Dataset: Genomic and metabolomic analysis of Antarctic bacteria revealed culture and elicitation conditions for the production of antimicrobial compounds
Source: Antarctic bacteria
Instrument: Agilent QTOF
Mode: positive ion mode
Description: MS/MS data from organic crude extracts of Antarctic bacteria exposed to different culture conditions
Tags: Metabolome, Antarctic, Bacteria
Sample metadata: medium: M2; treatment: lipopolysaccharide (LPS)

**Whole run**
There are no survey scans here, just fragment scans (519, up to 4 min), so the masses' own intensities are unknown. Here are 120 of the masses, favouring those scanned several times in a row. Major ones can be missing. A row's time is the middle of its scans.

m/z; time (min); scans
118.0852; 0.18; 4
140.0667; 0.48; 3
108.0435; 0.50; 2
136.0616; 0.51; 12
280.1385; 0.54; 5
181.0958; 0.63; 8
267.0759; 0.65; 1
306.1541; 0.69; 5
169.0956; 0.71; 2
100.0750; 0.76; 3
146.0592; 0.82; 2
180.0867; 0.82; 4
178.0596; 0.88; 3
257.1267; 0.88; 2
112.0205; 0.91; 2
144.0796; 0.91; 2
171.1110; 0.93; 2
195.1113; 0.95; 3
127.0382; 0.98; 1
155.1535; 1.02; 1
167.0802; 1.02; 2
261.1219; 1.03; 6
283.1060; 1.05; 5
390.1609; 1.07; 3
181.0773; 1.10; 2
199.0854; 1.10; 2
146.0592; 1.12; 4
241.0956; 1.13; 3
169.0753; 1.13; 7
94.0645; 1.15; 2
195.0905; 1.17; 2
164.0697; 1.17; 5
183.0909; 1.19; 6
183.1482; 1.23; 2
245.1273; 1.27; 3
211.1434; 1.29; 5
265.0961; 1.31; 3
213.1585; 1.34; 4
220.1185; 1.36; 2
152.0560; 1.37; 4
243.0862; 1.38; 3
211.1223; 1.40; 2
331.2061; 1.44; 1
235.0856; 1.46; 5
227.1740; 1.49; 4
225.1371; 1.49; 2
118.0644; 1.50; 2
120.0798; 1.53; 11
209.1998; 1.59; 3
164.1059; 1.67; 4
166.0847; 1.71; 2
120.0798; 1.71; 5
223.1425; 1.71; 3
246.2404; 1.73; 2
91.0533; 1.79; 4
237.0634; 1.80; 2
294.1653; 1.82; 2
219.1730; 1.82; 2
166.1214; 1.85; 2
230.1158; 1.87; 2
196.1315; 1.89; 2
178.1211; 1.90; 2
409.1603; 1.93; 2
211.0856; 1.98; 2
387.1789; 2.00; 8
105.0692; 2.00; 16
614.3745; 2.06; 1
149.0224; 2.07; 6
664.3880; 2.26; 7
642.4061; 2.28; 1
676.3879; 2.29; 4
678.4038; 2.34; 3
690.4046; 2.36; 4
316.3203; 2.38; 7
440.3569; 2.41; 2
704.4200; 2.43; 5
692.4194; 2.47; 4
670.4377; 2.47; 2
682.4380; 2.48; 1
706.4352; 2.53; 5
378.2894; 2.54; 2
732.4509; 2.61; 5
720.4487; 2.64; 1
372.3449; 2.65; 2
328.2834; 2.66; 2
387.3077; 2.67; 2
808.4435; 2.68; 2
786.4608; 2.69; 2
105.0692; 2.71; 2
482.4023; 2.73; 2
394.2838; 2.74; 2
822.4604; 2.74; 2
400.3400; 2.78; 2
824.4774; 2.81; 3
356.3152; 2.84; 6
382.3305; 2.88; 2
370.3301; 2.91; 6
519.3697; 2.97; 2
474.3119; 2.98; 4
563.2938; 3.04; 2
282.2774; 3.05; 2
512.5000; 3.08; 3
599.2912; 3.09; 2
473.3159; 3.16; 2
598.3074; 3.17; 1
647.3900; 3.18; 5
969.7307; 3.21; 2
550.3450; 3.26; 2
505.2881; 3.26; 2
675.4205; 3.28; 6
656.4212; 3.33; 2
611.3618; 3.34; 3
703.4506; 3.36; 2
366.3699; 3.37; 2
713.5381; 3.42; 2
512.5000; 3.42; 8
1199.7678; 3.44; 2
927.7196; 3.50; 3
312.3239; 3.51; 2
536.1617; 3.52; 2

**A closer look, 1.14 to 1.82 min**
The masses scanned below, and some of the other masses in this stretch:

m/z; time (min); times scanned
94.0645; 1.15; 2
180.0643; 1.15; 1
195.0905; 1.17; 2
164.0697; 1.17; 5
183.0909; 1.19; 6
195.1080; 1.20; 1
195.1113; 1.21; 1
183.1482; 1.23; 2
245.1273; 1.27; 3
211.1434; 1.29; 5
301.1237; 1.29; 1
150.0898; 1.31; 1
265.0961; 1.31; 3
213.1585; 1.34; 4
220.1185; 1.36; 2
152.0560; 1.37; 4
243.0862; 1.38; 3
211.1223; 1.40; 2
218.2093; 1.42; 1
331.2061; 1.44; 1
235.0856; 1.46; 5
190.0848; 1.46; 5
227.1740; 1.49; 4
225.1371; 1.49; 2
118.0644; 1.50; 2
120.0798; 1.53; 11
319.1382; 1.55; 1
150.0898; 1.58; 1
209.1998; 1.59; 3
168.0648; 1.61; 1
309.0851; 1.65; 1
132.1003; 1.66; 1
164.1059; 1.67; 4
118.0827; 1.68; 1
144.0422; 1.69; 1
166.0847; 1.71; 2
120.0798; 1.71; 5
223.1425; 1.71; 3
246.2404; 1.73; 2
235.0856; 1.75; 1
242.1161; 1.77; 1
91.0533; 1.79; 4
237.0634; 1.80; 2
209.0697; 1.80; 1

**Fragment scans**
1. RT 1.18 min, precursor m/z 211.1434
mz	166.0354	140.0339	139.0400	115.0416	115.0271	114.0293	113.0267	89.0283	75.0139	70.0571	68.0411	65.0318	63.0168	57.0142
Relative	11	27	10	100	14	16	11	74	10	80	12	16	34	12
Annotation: Tentative composition C11H19N2O2+. This scan alone may not settle the call. Much of the strong signal is not assigned to this ion.

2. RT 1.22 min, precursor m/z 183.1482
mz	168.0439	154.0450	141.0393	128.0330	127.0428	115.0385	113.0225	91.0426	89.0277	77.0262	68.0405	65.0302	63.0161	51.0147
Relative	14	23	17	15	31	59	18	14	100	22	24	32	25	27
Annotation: Tentative composition C10H19N2O+. This scan alone may not settle the call. Much of the strong signal is not assigned to this ion.

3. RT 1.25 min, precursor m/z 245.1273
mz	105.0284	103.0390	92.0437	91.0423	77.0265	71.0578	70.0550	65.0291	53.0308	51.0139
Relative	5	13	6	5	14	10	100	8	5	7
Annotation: Tentative composition C14H17N2O2+. This scan alone may not settle the call. Much of the strong signal is not assigned to this ion.

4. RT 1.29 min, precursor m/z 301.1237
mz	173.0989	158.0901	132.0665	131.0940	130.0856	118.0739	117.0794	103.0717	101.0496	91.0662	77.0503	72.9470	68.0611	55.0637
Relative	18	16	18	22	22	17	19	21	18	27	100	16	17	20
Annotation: No confident formula. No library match.

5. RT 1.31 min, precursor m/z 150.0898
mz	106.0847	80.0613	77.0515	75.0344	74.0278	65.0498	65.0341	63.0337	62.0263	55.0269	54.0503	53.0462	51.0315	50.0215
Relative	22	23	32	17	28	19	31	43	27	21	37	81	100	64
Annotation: Tentative composition C9H12NO+. This scan alone may not settle the call. Much of the strong signal is not assigned to this ion.

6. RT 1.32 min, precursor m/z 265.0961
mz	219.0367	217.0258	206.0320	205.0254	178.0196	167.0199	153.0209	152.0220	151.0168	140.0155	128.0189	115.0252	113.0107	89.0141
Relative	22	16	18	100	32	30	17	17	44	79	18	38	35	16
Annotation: The ion is C16H13N2O2+. This scan alone may not settle the call. Much of the strong signal is not assigned to this ion.

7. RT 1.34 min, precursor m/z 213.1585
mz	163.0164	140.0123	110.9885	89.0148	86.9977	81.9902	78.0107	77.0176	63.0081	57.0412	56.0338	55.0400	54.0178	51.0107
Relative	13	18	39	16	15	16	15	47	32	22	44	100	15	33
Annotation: Tentative composition C11H21N2O2+. This scan alone may not settle the call. Much of the strong signal is not assigned to this ion.

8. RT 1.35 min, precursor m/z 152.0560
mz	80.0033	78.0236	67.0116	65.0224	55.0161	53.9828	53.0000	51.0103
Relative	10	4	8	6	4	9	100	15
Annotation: The ion is C5H6N5O+. This scan alone may not settle the call. Much of the strong signal is not assigned to this ion.

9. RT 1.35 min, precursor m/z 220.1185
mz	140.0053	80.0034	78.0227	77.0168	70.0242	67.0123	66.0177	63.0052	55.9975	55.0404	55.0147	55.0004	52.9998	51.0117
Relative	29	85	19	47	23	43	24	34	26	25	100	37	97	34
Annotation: Tentative composition C10H14N5O+. This scan alone may not settle the call. Much of the strong signal is not assigned to this ion.

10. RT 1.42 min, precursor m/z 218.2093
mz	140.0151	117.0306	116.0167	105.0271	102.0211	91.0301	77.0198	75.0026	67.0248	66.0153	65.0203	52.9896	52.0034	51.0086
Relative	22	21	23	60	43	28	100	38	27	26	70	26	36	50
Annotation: Tentative composition C12H28NO2+. This scan alone may not settle the call. Much of the strong signal is not assigned to this ion.

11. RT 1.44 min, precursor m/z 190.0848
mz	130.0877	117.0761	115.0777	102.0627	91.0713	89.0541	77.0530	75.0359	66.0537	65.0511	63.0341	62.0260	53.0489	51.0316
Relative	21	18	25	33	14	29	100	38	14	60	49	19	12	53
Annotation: Tentative composition C11H12NO2+. This scan alone may not settle the call. Much of the strong signal is not assigned to this ion.

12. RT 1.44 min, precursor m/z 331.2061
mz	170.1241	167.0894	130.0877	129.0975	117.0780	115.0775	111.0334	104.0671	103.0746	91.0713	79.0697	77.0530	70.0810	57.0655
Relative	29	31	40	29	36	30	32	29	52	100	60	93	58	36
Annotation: No confident formula. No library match.

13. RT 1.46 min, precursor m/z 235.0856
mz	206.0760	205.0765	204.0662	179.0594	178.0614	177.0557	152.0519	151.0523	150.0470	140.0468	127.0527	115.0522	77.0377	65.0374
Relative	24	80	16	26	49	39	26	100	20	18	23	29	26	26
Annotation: Ion C15H11N2O+, likely [M+H]+ of C15H10N2O; structure open. This scan alone may not settle the call.
Peak formulas, by exact mass: 205.0765: C14H9N2+ (CH2O lost); 179.0594: C12H7N2+ (C3H4O lost); 151.0523: C12H7+ (C3H4N2O lost); 127.0527: C10H7+; 115.0522: C9H7+; 77.0377: C6H5+; 65.0374: C5H5+

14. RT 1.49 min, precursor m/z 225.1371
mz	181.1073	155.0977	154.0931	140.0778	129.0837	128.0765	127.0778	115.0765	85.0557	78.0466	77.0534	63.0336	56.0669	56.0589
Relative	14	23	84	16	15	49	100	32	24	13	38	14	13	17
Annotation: The ion is C15H17N2+. This scan alone may not settle the call. Much of the strong signal is not assigned to this ion.

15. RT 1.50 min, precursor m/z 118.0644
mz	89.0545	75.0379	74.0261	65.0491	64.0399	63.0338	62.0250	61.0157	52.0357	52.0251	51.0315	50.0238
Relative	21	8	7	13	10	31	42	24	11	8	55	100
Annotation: The ion is C8H8N+. This scan alone may not settle the call. Much of the strong signal is not assigned to this ion.

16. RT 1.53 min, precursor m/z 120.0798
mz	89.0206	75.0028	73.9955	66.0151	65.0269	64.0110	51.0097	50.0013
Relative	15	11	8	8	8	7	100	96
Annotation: The ion is C8H10N+.
Peak formulas, by exact mass: 50.0013: C3N+ (C5H10 lost)

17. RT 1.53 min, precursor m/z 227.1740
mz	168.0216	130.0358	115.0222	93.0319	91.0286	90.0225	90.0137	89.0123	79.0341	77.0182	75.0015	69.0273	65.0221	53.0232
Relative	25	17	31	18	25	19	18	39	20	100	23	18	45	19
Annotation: Tentative composition C12H23N2O2+. This scan alone may not settle the call. Much of the strong signal is not assigned to this ion.

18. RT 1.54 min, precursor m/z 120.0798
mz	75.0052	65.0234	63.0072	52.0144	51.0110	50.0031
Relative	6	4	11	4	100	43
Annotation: The ion is C8H10N+.
Peak formulas, by exact mass: 50.0031: C3N+ (C5H10 lost)

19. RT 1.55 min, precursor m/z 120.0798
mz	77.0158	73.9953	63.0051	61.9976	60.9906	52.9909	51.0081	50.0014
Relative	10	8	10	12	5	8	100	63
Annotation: Tentative composition C8H10N+. This scan alone may not settle the call. Much of the strong signal is not assigned to this ion.

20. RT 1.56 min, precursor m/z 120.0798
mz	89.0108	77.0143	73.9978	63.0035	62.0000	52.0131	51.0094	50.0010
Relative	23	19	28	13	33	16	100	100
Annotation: The ion is C8H10N+.
Peak formulas, by exact mass: 50.0010: C3N+ (C5H10 lost)

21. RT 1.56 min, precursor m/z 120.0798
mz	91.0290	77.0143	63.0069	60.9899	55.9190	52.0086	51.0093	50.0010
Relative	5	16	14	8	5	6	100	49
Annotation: The ion is C8H10N+.
Peak formulas, by exact mass: 50.0010: C3N+ (C5H10 lost)

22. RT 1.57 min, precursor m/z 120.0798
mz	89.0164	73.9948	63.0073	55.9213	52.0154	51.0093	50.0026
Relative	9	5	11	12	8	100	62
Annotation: The ion is C8H10N+.
Peak formulas, by exact mass: 50.0026: C3N+ (C5H10 lost)

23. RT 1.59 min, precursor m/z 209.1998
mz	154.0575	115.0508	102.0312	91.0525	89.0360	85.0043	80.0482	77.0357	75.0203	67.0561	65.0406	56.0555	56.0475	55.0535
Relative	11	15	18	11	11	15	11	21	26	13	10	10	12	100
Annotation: The ion is C13H25N2+. This scan alone may not settle the call. Much of the strong signal is not assigned to this ion.

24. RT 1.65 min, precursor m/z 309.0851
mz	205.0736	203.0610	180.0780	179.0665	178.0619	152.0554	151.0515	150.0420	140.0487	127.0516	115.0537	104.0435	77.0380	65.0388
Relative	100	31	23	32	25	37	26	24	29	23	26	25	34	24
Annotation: Ion C17H13N2O4+, likely [M+H]+ of C17H12N2O4; structure open. This scan alone may not settle the call.
Ranked candidates for C17H12N2O4 [M+H]+: 32% Flazin, O=C(O)c1cc2c([nH]c3ccccc32)c(-c2ccc(CO)o2)n1; 3% O=C(O)C(=Cc1c[nH]c2ncccc12)c1ccc2c(c1)OCO2; 65% something else
Peak formulas, by exact mass: 205.0736: C14H9N2+; 140.0487: C10H6N+; 115.0537: C9H7+; 77.0380: C6H5+; 65.0388: C5H5+

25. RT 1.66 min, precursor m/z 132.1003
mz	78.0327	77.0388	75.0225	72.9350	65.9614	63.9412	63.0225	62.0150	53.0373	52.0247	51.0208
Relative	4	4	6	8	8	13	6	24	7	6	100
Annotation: The ion is C6H14NO2+. This scan alone may not settle the call. Much of the strong signal is not assigned to this ion.

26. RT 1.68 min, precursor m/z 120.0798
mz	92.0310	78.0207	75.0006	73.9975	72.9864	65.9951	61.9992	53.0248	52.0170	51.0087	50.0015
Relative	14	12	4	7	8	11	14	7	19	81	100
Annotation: The ion is C8H10N+.
Peak formulas, by exact mass: 52.0170: C3H2N+ (C5H8 lost); 50.0015: C3N+ (C5H10 lost)

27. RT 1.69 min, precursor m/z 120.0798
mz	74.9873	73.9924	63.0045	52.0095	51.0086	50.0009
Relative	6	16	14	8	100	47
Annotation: The ion is C8H10N+.
Peak formulas, by exact mass: 50.0009: C3N+ (C5H10 lost)

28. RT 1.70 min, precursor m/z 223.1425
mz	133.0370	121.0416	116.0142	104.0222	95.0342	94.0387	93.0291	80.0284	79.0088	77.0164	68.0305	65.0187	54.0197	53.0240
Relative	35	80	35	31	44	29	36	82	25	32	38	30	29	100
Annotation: Tentative composition C12H19N2O2+. This scan alone may not settle the call. Much of the strong signal is not assigned to this ion.

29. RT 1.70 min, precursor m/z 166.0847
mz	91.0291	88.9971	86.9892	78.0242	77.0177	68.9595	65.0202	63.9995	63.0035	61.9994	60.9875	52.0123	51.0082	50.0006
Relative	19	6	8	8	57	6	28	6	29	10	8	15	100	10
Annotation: Tentative composition C9H12NO2+. This scan alone may not settle the call. Much of the strong signal is not assigned to this ion.

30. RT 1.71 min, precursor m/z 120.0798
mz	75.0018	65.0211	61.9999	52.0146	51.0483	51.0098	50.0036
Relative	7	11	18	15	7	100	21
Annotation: The ion is C8H10N+.
Peak formulas, by exact mass: 50.0036: C3N+ (C5H10 lost)

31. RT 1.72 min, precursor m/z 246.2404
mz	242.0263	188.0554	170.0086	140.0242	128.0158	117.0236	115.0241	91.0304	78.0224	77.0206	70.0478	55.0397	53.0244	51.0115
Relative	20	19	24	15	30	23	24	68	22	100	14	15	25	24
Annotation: Tentative composition C14H32NO2+. This scan alone may not settle the call. Much of the strong signal is not assigned to this ion.

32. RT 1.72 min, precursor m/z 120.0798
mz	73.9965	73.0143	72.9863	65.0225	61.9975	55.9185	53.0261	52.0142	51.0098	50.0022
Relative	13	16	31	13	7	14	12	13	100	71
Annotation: The ion is C8H10N+.
Peak formulas, by exact mass: 50.0022: C3N+ (C5H10 lost)

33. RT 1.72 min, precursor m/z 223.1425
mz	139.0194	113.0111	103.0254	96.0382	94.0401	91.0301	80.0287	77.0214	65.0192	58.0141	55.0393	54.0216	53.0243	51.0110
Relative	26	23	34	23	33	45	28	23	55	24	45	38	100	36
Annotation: Tentative composition C12H19N2O2+. This scan alone may not settle the call. Much of the strong signal is not assigned to this ion.

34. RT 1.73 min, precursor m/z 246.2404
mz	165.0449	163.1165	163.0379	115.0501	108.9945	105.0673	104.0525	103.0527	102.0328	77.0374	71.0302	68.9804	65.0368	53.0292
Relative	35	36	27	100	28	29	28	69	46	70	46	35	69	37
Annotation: Tentative composition C14H32NO2+. This scan alone may not settle the call. Much of the strong signal is not assigned to this ion.

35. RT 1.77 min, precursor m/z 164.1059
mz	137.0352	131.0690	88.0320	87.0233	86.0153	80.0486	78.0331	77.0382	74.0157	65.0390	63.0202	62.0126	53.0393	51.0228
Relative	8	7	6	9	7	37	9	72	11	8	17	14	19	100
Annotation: Ion C10H14NO+, likely [M+H]+ of C10H13NO; structure open.
Peak formulas, by exact mass: 80.0486: C5H6N+ (C5H8O lost); 78.0331: C5H4N+ (C5H10O lost); 77.0382: C6H5+ (C4H9NO lost); 65.0390: C5H5+ (C5H9NO lost); 53.0393: C4H5+; 51.0228: C4H3+

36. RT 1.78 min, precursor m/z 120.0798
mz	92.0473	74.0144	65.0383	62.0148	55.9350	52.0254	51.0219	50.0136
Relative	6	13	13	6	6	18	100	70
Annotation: The ion is C8H10N+.
Peak formulas, by exact mass: 65.0383: C5H5+ (C3H5N lost); 51.0219: C4H3+ (C4H7N lost)

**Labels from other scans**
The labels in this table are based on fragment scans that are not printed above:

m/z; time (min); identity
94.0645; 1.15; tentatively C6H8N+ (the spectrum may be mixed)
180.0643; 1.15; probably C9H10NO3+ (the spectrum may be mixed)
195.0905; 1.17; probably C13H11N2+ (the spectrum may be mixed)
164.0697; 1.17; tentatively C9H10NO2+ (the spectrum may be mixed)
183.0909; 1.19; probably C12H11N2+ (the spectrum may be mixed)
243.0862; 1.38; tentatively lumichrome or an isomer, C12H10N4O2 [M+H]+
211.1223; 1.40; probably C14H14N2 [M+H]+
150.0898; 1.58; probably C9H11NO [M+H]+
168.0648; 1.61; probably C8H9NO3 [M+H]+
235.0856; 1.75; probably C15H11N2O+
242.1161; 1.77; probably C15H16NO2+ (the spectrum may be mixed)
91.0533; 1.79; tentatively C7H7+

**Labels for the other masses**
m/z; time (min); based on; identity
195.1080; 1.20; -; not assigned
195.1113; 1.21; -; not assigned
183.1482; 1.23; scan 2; tentatively C10H19N2O+ (the spectrum may be mixed)
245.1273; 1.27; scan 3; tentatively C14H17N2O2+ (the spectrum may be mixed)
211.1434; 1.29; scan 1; tentatively C11H19N2O2+ (the spectrum may be mixed)
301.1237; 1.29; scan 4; not assigned
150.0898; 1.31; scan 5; tentatively C9H12NO+ (the spectrum may be mixed)
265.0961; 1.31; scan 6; probably C16H13N2O2+ (the spectrum may be mixed)
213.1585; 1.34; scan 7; tentatively C11H21N2O2+ (the spectrum may be mixed)
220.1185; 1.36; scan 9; tentatively C10H14N5O+ (the spectrum may be mixed)
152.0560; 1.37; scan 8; probably C5H6N5O+ (the spectrum may be mixed)
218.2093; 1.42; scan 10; tentatively C12H28NO2+ (the spectrum may be mixed)
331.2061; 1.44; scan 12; not assigned
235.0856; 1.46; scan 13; probably C15H10N2O [M+H]+
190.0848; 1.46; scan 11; tentatively C11H12NO2+ (the spectrum may be mixed)
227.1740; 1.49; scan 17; tentatively C12H23N2O2+ (the spectrum may be mixed)
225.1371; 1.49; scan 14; probably C15H17N2+ (the spectrum may be mixed)
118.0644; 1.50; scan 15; probably C8H8N+ (the spectrum may be mixed)
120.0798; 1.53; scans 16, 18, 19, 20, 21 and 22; C8H10N+
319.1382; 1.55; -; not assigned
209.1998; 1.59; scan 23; probably C13H25N2+ (the spectrum may be mixed)
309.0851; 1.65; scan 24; probably C17H12N2O4 [M+H]+
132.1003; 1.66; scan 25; probably C6H14NO2+ (the spectrum may be mixed)
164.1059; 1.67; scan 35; probably C10H13NO [M+H]+
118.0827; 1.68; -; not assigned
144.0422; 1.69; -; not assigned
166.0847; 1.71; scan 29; tentatively C9H12NO2+ (the spectrum may be mixed)
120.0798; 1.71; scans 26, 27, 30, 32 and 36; C8H10N+
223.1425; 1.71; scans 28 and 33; tentatively C12H19N2O2+ (the spectrum may be mixed)
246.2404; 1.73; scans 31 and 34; tentatively C14H32NO2+ (the spectrum may be mixed)
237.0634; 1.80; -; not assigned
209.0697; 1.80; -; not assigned